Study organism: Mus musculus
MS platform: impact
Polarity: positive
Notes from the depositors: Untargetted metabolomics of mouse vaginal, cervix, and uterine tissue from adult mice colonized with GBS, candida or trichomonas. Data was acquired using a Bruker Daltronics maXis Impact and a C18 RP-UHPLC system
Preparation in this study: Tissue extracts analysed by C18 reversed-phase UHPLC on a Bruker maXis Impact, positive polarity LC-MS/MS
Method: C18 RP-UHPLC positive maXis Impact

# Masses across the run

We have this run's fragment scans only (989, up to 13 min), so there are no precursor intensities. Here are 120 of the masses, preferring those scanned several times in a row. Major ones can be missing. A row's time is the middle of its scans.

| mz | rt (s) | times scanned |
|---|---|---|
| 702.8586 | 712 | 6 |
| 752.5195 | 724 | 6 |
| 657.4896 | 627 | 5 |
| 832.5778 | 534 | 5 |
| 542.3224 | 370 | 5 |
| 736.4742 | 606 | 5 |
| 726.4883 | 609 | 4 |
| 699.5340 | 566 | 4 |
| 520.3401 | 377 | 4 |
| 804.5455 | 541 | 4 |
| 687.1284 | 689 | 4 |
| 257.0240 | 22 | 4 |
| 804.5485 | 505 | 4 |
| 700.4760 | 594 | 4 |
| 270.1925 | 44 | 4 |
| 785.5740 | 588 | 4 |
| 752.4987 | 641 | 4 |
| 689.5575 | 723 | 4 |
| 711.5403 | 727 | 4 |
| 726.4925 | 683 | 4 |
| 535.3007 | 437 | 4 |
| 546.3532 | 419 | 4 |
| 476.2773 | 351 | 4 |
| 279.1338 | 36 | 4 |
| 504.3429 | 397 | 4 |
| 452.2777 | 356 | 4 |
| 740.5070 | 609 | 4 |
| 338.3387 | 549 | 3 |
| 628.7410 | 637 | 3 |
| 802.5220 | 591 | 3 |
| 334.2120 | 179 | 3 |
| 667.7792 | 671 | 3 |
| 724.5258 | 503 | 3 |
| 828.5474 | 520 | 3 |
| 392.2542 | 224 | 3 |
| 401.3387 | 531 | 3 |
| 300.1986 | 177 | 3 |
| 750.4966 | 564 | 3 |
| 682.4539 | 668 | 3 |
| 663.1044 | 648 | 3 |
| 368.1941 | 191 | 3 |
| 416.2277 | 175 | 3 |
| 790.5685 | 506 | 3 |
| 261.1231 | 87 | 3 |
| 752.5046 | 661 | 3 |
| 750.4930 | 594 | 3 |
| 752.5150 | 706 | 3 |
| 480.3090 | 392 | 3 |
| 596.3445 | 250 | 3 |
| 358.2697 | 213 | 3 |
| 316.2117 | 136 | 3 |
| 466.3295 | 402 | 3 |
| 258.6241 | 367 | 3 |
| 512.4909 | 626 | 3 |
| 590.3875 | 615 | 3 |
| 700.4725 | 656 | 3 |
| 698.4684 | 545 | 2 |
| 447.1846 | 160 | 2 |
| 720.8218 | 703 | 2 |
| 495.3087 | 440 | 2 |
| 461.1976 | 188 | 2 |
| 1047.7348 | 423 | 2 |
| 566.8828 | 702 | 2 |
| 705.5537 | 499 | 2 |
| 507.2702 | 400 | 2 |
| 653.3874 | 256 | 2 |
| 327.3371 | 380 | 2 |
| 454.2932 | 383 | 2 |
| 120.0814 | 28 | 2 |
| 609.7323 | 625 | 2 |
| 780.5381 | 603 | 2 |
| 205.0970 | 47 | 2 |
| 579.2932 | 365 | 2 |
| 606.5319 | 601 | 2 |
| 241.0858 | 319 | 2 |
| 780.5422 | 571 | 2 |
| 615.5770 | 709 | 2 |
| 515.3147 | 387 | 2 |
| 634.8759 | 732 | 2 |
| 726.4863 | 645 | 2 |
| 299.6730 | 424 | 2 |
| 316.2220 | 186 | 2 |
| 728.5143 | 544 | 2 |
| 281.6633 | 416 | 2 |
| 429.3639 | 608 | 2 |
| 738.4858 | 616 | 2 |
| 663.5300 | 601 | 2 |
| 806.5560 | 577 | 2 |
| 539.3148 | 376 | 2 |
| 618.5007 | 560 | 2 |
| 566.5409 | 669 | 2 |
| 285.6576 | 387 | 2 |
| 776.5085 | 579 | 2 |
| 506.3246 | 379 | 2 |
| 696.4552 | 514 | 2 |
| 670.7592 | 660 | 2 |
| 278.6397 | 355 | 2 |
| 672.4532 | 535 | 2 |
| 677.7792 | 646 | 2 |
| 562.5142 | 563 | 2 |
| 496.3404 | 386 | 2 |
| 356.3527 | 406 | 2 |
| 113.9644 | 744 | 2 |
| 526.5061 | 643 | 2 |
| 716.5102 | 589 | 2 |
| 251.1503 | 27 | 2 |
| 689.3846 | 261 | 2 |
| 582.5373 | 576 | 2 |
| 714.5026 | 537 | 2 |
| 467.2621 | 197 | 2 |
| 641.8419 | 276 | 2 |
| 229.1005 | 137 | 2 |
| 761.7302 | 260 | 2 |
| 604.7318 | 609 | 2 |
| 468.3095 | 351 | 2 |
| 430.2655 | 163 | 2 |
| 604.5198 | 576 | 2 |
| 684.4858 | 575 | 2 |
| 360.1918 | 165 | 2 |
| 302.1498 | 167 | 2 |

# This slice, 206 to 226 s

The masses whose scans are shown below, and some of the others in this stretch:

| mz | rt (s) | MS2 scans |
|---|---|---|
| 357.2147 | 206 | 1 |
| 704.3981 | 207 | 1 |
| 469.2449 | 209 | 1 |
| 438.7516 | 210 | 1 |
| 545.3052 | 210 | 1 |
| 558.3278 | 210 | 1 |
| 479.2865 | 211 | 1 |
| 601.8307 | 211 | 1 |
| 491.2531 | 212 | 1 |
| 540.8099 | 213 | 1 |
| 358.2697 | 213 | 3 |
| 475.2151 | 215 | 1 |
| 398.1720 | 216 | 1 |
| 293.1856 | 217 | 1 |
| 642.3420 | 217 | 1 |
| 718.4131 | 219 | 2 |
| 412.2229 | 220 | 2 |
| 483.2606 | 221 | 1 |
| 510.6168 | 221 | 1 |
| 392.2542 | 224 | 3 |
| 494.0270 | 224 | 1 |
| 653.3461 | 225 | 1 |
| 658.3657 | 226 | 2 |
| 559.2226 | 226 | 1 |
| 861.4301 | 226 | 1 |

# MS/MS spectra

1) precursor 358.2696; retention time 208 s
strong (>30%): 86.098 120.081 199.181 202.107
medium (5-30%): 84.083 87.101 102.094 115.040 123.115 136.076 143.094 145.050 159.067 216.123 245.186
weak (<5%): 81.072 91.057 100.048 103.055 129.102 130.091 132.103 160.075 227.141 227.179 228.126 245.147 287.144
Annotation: Composition C18H36N3O4+; not identified further.

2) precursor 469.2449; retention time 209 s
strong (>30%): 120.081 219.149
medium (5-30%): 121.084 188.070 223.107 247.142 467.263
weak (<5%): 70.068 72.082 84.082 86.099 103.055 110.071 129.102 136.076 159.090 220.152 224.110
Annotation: Ion C25H33N4O5+, likely [M+H]+ of C25H32N4O5; structure open. Estimated probability 0.96. Class: Polypeptides.
Possible structures for C25H32N4O5 [M+H]+ (probability): CC(C)C(NC(=O)C(N)Cc1ccccc1)C(=O)NCC(=O)NC(Cc1ccccc1)C(=O)O (in silico), p=0.19; something else, p=0.81
Peak assignments: 247.142 C9H19N4O4+; 219.149 C13H19N2O+; 188.070 C11H10NO2+; 129.102 C6H13N2O+; 120.081 C8H10N+

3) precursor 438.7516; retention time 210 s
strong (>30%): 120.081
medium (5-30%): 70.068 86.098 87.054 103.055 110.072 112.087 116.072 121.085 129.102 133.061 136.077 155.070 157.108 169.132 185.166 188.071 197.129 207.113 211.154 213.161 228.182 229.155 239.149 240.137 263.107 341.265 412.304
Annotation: Small ions: 136.077 C8H10NO+, 120.081 C8H10N+, 112.087 C5H10N3+, 103.055 C8H7+. Formula: undetermined. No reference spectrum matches.

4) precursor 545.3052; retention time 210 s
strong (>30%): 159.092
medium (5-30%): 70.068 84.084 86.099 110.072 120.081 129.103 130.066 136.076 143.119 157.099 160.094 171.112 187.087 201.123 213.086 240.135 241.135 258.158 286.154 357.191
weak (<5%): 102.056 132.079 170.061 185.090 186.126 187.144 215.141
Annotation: Small ions: 159.092 C10H11N2+, 143.119 C7H15N2O+, 130.066 C9H8N+, 129.103 C6H13N2O+, 120.081 C8H10N+, 110.072 C5H8N3+. Formula: undetermined. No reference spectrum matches.

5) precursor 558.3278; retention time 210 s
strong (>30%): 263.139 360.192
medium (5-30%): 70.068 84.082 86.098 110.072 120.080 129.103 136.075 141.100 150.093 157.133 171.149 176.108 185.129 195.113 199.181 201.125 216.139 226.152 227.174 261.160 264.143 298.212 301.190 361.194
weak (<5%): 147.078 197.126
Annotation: Best ion formula, uncertain: C29H44N5O6+. Estimated probability 0.56.
Peak assignments: 360.192 C19H26N3O4+; 298.212 C15H28N3O3+; 263.139 C12H17N5O2+•; 261.160 C15H21N2O2+; 226.152 C6H20N5O4+; 216.139 C14H18NO+; 201.125 C9H17N2O3+; 199.181 C11H23N2O+; 195.113 C10H15N2O2+; 185.129 C9H17N2O2+; 176.108 C11H14NO+; 171.149 C9H19N2O+; 150.093 C9H12NO+; 147.078 C5H11N2O3+; 129.103 C6H13N2O+; 110.072 C5H8N3+; 84.082 C5H10N+

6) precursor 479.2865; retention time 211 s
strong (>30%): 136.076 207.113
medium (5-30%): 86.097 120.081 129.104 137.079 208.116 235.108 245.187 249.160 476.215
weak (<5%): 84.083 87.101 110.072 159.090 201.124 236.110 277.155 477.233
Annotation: Ion C24H39N4O6+, likely [M+H]+ of C24H38N4O6; structure open. Estimated probability 0.92.
Peak assignments: 249.160 C14H21N2O2+; 245.187 C12H25N2O3+; 235.108 C12H15N2O3+; 207.113 C11H15N2O2+; 136.076 C8H10NO+; 129.104 C6H13N2O+; 120.081 C8H10N+; 86.097 C5H12N+

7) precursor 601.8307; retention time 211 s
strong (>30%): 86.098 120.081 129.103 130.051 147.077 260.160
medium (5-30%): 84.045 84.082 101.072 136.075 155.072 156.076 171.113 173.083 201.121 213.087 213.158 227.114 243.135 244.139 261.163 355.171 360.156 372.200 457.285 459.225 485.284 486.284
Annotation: Small ions: 147.077 C5H11N2O3+, 129.103 C6H13N2O+, 120.081 C8H10N+, 84.045 C4H6NO+. Formula: undetermined. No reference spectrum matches.

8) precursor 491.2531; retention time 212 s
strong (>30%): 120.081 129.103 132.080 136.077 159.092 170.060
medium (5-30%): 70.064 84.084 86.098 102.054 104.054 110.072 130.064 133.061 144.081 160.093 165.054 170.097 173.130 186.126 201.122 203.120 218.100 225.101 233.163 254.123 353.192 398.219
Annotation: Small ions: 170.097 C12H12N+, 159.092 C10H11N2+, 144.081 C10H10N+, 136.077 C8H10NO+, 129.103 C6H13N2O+, 120.081 C8H10N+, 110.072 C5H8N3+. Formula: undetermined. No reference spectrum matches.

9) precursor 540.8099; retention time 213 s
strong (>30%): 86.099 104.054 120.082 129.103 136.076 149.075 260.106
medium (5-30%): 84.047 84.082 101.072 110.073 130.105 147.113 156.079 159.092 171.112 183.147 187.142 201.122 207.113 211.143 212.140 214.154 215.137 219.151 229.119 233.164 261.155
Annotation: Small ions: 159.092 C10H11N2+, 136.076 C8H10NO+, 120.082 C8H10N+. Formula: undetermined. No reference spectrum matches.

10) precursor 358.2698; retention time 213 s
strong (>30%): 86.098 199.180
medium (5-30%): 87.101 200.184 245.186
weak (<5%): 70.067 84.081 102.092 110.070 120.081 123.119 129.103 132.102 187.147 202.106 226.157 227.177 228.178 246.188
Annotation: Ion C18H36N3O4+, likely [M+H]+ of C18H35N3O4; structure open. A better scan would help confirm this. Estimated probability 0.92.
Peak assignments: 245.186 C12H25N2O3+; 227.177 C12H23N2O2+; 132.102 C6H14NO2+; 120.081 C8H10N+; 86.098 C5H12N+

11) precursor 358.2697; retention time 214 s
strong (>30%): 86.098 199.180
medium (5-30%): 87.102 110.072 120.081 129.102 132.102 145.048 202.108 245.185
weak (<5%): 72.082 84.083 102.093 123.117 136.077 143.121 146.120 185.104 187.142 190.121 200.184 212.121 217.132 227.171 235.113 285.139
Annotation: Ion C18H36N3O4+, likely [M+H]+ of C18H35N3O4; structure open. A better scan would help confirm this. Estimated probability 0.92.
Peak assignments: 202.108 C9H16NO4+; 199.180 C11H23N2O+; 132.102 C6H14NO2+; 129.102 C6H13N2O+; 123.117 C9H15+; 120.081 C8H10N+; 110.072 C5H8N3+; 86.098 C5H12N+

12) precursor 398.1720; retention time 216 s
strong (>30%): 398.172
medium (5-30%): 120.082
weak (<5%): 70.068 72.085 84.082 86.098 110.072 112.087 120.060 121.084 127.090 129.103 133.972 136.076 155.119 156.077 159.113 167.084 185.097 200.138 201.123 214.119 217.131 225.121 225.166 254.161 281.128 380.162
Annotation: Mass differences fit H2O to 380.162. Small ions: 155.119 C8H15N2O+, 129.103 C6H13N2O+, 120.082 C8H10N+, 112.087 C5H10N3+. Formula: undetermined. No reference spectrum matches.

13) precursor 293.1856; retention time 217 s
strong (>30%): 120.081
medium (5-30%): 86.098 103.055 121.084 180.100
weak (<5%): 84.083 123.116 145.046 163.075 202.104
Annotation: Best ion formula, uncertain: C16H25N2O3+. The call may need more than this one scan. Estimated probability 0.57.
Peak assignments: 120.081 C8H10N+; 103.055 C8H7+

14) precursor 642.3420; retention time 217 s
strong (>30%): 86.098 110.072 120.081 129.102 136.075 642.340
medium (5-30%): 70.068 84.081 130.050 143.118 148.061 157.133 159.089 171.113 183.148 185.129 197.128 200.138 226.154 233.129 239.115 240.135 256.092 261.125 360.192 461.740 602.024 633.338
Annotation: Small ions: 171.113 C8H15N2O2+, 130.050 C5H8NO3+, 120.081 C8H10N+, 84.081 C5H10N+. Formula: undetermined. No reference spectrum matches.

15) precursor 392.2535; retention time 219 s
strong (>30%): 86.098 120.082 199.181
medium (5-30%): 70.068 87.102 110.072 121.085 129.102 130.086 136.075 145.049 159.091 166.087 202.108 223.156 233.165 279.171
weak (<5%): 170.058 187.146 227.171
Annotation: Small ions: 120.082 C8H10N+, 86.098 C5H12N+. Candidate ion formulas, none certain: C21H34N3O4+, score 0.08. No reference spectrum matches.

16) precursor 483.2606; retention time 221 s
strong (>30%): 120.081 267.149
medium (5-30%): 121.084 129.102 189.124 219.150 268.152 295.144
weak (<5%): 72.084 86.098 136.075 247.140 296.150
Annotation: Ion C26H35N4O5+, likely [M+H]+ of C26H34N4O5; structure open. Estimated probability 0.94. Class: Polypeptides.
Possible structures for C26H34N4O5 [M+H]+ (probability): CC(NC(=O)C(NC(=O)C(Cc1ccccc1)NC(=O)C(N)Cc1ccccc1)C(C)C)C(=O)O (in silico), p=0.14; something else, p=0.86
Peak assignments: 295.144 C18H19N2O2+; 267.149 C17H19N2O+; 219.150 C13H19N2O+; 189.124 C8H17N2O3+; 129.102 C6H13N2O+; 120.081 C8H10N+

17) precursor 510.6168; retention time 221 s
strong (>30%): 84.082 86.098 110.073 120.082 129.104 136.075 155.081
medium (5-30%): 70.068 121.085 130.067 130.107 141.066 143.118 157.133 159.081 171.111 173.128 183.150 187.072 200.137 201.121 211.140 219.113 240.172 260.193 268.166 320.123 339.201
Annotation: Small ions: 143.118 C7H15N2O+, 141.066 C6H9N2O2+, 120.082 C8H10N+. Formula: undetermined. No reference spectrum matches.

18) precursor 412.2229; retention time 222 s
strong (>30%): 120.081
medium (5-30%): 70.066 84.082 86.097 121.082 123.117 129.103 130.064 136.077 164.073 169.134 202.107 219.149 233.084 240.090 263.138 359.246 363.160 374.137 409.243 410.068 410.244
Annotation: Ion C23H30N3O4+, likely [M+H]+ of C23H29N3O4; structure open. Estimated probability 0.77.
Possible structures for C23H29N3O4 [M+H]+ (probability): Phe-Val-Phe, CC(C)C(NC(=O)C(N)Cc1ccccc1)C(=O)NC(Cc1ccccc1)C(=O)O, p=0.29; Phe-Phe-Val, CC(C)C(NC(=O)C(Cc1ccccc1)NC(=O)C(N)Cc1ccccc1)C(=O)O, p=0.19; something else, p=0.52
Peak assignments: 240.090 C14H12N2O2+•; 219.149 C13H19N2O+; 202.107 C9H16NO4+; 169.134 C9H17N2O+; 136.077 C8H10NO+; 129.103 C6H13N2O+; 123.117 C9H15+; 120.081 C8H10N+; 86.097 C5H12N+; 84.082 C5H10N+

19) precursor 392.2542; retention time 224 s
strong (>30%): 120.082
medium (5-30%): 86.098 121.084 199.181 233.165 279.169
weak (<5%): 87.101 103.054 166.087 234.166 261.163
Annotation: Tentatively Phe-Leu-Ile, CCC(C)C(NC(=O)C(CC(C)C)NC(=O)C(N)Cc1ccccc1)C(=O)O or a related isomer (C21H33N3O4, [M+H]+). Estimated probability 0.52. Class: Polypeptides.
Peak assignments: 233.165 C14H21N2O+; 199.181 C11H23N2O+; 120.082 C8H10N+

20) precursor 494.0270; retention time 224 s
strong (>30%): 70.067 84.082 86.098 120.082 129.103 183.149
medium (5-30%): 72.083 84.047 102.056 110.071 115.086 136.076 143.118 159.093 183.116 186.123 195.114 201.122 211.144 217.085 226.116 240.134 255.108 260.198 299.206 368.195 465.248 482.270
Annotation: Small ions: 159.093 C10H11N2+, 136.076 C8H10NO+, 129.103 C6H13N2O+, 120.082 C8H10N+, 115.086 C5H11N2O+, 110.071 C5H8N3+, 102.056 C4H8NO2+. Formula: undetermined. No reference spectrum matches.

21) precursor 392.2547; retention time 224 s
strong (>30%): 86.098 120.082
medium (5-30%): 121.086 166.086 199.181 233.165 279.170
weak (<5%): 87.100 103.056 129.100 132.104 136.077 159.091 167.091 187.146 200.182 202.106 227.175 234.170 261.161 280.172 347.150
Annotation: Tentatively Phe-Leu-Ile, CCC(C)C(NC(=O)C(CC(C)C)NC(=O)C(N)Cc1ccccc1)C(=O)O or a related isomer (C21H33N3O4, [M+H]+). Estimated probability 0.52. Class: Polypeptides.
Peak assignments: 279.170 C15H23N2O3+; 233.165 C14H21N2O+; 199.181 C11H23N2O+; 120.082 C8H10N+

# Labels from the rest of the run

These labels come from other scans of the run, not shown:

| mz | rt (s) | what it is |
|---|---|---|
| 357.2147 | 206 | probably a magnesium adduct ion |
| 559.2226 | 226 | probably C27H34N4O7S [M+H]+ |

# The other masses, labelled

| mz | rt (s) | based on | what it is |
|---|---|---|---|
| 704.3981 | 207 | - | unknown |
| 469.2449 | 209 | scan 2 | probably C25H32N4O5 [M+H]+ |
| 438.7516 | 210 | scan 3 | unknown |
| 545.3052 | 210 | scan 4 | unknown |
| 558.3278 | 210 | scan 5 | tentatively C29H44N5O6+ |
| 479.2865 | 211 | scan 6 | probably C24H38N4O6 [M+H]+ |
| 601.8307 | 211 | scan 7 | unknown |
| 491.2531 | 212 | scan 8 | unknown |
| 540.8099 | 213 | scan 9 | unknown |
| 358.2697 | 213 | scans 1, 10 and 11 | probably C18H35N3O4 [M+H]+ |
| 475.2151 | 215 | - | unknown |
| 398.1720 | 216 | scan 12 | unknown |
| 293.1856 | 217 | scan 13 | tentatively C16H25N2O3+ |
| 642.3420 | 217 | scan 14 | unknown |
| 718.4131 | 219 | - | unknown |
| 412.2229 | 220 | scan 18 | probably C23H29N3O4 [M+H]+ |
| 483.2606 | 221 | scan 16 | probably C26H34N4O5 [M+H]+ |
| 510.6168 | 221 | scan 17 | unknown |
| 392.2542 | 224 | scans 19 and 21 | tentatively Phe-Leu-Ile or an isomer, C21H33N3O4 [M+H]+ |
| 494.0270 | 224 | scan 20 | unknown |
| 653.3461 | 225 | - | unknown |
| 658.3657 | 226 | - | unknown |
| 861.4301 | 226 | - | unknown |